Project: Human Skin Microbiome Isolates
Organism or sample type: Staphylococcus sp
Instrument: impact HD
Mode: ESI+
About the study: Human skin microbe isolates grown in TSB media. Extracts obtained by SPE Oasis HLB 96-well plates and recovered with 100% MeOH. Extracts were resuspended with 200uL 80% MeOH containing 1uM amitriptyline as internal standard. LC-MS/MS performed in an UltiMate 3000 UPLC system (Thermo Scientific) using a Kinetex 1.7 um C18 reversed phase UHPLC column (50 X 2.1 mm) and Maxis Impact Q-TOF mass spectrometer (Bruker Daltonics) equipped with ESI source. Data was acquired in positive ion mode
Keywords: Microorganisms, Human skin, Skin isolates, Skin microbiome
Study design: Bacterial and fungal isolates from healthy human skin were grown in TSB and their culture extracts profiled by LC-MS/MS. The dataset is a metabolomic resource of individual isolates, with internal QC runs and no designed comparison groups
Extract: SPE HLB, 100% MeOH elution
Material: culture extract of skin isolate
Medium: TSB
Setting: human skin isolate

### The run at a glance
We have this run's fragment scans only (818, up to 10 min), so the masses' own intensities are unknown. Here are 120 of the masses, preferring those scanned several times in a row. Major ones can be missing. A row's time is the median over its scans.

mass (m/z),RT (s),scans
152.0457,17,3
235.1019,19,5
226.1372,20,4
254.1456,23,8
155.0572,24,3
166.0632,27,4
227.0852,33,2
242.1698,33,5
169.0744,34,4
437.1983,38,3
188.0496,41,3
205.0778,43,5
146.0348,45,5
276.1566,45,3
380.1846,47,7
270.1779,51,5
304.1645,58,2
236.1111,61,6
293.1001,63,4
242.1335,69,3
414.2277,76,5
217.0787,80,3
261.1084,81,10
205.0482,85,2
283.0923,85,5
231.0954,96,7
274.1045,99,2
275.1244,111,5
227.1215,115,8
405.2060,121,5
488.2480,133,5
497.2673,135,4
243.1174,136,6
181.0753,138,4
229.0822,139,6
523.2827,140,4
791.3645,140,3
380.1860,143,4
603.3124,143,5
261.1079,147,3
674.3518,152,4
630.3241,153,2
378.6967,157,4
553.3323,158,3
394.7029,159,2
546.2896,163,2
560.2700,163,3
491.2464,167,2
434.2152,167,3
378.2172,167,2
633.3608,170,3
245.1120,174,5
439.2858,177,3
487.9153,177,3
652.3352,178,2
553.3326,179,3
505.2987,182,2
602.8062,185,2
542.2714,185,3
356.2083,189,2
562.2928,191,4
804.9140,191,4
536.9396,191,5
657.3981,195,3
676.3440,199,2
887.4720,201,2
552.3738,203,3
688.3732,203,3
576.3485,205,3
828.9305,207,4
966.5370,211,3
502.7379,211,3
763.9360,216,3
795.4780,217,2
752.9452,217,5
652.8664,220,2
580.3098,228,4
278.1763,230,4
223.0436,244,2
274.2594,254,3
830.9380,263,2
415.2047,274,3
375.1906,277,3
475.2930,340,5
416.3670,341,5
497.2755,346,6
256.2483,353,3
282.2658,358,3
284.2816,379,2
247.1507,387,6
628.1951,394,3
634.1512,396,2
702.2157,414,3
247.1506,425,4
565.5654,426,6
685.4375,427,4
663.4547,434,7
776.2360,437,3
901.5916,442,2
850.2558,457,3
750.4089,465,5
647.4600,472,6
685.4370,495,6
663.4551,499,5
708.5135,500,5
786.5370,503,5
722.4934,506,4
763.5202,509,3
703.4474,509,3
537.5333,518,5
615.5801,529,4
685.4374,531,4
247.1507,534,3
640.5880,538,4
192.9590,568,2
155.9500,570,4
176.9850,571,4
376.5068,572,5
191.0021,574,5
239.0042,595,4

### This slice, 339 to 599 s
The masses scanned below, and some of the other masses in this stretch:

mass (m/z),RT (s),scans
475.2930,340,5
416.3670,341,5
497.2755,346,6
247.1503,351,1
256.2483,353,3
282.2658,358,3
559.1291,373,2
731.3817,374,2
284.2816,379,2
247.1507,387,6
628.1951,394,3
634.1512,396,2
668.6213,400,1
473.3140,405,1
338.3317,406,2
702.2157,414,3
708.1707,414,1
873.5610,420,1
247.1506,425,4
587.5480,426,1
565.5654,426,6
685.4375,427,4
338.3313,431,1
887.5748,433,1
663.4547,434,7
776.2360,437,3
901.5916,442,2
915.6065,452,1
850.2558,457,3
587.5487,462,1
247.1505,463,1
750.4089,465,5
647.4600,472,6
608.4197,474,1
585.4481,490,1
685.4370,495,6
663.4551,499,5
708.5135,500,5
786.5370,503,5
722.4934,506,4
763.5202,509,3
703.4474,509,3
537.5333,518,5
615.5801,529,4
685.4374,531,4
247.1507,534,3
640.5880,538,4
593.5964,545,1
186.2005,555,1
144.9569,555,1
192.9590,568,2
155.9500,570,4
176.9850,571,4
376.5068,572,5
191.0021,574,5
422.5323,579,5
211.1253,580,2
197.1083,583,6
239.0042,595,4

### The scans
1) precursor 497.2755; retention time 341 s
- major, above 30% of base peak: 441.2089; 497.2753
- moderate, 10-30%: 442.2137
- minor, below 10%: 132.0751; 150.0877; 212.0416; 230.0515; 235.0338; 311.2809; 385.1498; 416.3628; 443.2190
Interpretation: Tentative composition C26H34N8NaO+. A better scan would help confirm this.

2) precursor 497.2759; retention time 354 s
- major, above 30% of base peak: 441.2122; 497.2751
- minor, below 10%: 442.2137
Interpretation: Tentative composition C27H37N4O5+. A better scan would help confirm this.
Assigned peaks:
- 497.2751 = precursor
- 441.2122 = C23H29N4O5+ loss of C4H8

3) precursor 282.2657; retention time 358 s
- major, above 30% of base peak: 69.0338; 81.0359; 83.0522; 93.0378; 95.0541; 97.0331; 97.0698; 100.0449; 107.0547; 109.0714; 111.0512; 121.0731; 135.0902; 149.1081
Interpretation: By mass alone: 69.0338 C4H5O+.

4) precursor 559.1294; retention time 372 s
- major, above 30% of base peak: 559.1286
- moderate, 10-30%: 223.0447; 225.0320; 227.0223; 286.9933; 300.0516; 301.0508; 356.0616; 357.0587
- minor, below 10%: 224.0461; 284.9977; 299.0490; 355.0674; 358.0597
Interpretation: Tentative composition C26H25ClN6NaO3S+. A better scan would help confirm this.
Assigned peaks:
- 559.1286 = precursor
- 357.0587 = C22H13O3S+
- 356.0616 = C18H15ClN3OS+
Candidates for C26H25ClN6O3S [M+Na]+, with the chance of each:
- N#CCCN(C1CCCC1)S(=O)(=O)c1ccc(Nc2ncc3c(n2)-c2ccc(Cl)cc2NC(=O)C3)cc1 0.08
- [C-]#[N+]CCN(C1CCCC1)S(=O)(=O)c1ccc(Nc2ncc3c(n2)-c2ccc(Cl)cc2NC(=O)C3)cc1 0.03
- none of these 0.89

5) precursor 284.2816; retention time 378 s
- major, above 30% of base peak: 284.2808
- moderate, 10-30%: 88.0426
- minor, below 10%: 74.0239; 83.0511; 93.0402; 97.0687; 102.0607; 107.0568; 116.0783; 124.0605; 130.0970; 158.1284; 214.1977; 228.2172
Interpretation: By mass alone: 74.0239 C2H4NO2+.

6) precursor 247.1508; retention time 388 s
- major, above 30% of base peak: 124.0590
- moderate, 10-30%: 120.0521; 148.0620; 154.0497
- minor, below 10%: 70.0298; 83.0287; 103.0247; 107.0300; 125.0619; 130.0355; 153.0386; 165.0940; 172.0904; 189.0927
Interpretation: No annotation.

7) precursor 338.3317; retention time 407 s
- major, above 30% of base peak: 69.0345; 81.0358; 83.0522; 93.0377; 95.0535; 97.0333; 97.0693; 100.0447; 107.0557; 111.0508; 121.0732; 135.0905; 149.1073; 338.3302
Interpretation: Unknown.

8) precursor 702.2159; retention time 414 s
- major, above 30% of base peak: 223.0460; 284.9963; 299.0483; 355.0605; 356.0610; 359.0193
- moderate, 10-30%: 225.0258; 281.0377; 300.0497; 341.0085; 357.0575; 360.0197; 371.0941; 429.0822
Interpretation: Ranked ion formulas (unconfirmed): C33H40N3O10S2+, score 0.12.

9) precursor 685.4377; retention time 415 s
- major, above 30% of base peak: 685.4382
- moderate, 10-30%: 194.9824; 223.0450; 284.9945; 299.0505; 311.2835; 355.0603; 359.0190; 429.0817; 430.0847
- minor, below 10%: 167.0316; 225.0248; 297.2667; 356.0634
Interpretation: Ion formula C42H63NaO4P+; adduct and structure open. Another ion of the same compound would help confirm this.

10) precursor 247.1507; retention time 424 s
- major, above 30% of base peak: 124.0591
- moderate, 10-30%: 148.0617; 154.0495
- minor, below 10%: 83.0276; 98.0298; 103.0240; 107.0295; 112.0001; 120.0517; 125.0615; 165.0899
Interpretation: Not annotated.

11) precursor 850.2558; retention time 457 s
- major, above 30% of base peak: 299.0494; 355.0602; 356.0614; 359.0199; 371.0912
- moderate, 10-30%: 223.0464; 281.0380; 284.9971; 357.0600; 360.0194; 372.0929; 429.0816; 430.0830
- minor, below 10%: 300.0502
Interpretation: Tentative composition C42H44NO18+. Another ion of the same compound would help confirm this.
Assigned peaks:
- 429.0816 = C21H17O10+
- 371.0912 = C23H15O5+
- 360.0194 = C12H10NO12+
- 357.0600 = C18H13O8+
- 284.9971 = C6H7NO12+•

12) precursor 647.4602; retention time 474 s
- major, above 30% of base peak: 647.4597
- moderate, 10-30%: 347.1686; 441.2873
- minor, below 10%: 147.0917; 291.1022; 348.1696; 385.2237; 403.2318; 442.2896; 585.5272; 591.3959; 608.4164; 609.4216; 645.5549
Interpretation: Tentative composition C42H64O3P+. This spectrum alone may not be enough to confirm it.

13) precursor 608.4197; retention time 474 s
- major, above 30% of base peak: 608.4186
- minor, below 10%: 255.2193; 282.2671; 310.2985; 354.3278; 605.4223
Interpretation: Tentative composition C31H64NO6P2+. A better scan would help confirm this.

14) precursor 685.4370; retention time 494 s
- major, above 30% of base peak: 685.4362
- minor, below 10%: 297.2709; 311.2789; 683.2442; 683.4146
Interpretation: Ion formula C42H63NaO4P+; adduct and structure open. Another ion of the same compound would help confirm this.

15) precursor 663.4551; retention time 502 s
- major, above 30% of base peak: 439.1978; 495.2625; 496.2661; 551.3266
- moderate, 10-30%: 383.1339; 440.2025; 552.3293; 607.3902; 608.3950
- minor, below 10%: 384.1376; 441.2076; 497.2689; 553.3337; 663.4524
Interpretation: Ion formula C42H64O4P+; adduct and structure open. A better scan would help confirm this.

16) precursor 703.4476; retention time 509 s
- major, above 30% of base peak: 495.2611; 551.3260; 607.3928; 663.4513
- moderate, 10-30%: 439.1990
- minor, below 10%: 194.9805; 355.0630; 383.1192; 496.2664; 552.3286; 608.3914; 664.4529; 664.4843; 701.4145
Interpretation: Tentative composition C42H65NaO5P+.
Assigned peaks:
- 607.3928 = C38H56O4P+ loss of C4H9NaO
- 551.3260 = C32H49NaO4P+

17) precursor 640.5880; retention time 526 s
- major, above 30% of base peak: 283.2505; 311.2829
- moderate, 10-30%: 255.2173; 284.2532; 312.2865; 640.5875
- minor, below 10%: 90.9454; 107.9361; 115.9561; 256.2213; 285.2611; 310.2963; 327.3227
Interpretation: Tentative composition C39H78NO5+.

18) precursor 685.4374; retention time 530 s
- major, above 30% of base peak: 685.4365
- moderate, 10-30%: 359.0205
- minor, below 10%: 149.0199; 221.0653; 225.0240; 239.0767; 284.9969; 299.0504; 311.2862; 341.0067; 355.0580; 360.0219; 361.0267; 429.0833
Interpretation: Tentative composition C42H63NaO4P+. Another ion of the same compound would help confirm this.

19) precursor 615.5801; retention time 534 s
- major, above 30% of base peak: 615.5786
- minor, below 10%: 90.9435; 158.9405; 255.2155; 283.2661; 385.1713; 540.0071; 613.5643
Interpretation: Tentative composition C38H76N2NaO2+. A better scan would help confirm this.

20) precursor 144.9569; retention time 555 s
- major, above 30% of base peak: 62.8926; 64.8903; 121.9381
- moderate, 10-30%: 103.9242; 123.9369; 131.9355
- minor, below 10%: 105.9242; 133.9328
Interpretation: Reads as inorganic or metal-containing ion.

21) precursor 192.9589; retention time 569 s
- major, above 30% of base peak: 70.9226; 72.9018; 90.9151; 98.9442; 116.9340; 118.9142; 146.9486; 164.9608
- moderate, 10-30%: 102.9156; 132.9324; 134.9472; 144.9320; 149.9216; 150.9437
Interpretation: Reads as inorganic or metal-containing ion.

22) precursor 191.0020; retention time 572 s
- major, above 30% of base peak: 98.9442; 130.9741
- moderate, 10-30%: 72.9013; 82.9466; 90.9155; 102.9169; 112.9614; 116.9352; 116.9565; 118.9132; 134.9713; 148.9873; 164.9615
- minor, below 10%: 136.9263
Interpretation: Reads as inorganic or metal-containing ion.

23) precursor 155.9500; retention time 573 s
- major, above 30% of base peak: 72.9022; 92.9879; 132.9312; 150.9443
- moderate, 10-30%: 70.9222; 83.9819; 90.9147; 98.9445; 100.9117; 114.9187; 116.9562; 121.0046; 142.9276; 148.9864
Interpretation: Reads as inorganic or metal-containing ion.

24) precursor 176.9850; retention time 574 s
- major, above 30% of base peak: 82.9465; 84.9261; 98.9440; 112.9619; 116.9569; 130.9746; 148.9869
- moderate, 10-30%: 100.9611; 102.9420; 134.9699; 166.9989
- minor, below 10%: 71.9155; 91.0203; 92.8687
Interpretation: Reads as inorganic or metal-containing ion.

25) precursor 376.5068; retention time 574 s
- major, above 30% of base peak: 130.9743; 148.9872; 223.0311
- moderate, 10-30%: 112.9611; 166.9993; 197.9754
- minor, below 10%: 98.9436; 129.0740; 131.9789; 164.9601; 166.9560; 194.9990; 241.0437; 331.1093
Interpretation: Reads as inorganic or metal-containing ion. A better scan would help confirm this.

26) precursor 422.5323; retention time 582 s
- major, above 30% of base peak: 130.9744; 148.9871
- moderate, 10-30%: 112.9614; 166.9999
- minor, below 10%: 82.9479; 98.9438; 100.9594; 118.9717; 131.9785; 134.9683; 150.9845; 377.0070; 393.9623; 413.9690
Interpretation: Reads as inorganic or metal-containing ion.

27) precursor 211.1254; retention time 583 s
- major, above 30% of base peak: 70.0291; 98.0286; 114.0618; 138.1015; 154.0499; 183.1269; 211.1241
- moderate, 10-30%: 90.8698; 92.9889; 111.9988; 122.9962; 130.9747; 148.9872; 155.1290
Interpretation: Unassigned.

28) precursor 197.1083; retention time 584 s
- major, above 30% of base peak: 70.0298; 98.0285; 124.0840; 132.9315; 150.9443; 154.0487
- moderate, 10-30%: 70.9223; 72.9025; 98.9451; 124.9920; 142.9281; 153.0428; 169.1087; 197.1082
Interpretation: Unassigned.

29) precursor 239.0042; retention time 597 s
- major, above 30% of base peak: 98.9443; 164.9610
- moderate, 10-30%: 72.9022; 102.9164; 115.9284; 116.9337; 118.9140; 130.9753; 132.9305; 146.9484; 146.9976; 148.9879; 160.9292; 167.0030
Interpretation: Reads as inorganic or metal-containing ion.

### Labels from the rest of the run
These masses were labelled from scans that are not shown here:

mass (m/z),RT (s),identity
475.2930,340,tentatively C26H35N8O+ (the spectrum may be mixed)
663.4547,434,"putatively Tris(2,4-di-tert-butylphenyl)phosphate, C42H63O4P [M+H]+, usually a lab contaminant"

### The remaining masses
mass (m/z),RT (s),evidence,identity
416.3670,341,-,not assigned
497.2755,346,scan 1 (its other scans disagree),tentatively C26H34N8NaO+
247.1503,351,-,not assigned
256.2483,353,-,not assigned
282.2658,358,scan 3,not assigned
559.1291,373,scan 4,tentatively C26H25ClN6NaO3S+
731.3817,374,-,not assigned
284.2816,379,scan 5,not assigned
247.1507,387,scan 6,not assigned
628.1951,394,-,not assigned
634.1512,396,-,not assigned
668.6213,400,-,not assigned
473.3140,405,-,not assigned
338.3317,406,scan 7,not assigned
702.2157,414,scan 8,not assigned
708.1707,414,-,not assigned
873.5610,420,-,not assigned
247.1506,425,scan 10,not assigned
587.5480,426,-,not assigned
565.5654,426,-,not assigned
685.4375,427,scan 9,probably C42H63NaO4P+
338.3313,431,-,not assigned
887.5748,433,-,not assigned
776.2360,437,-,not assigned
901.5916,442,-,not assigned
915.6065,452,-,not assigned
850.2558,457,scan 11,tentatively C42H44NO18+
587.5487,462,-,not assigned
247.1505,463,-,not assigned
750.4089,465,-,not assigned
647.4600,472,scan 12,tentatively C42H64O3P+
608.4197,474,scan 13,tentatively C31H64NO6P2+
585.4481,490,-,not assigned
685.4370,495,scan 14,probably C42H63NaO4P+
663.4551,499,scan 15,probably C42H64O4P+
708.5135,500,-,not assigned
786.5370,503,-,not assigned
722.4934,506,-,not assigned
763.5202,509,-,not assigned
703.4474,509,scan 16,tentatively C42H65NaO5P+
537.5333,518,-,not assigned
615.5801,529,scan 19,tentatively C38H76N2NaO2+
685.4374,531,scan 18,tentatively C42H63NaO4P+
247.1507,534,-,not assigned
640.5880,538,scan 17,tentatively C39H78NO5+
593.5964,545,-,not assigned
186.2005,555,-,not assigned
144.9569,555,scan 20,probably an inorganic or metal-containing ion
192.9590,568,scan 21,probably an inorganic or metal-containing ion
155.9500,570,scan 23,probably an inorganic or metal-containing ion
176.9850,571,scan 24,probably an inorganic or metal-containing ion
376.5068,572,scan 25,probably an inorganic or metal-containing ion
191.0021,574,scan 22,probably an inorganic or metal-containing ion
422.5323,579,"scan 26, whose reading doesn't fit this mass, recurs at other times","not assigned (perhaps background, or a peak's tail)"
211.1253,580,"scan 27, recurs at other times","not assigned (perhaps background, or a peak's tail)"
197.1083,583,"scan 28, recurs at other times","not assigned (perhaps background, or a peak's tail)"
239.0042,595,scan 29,probably an inorganic or metal-containing ion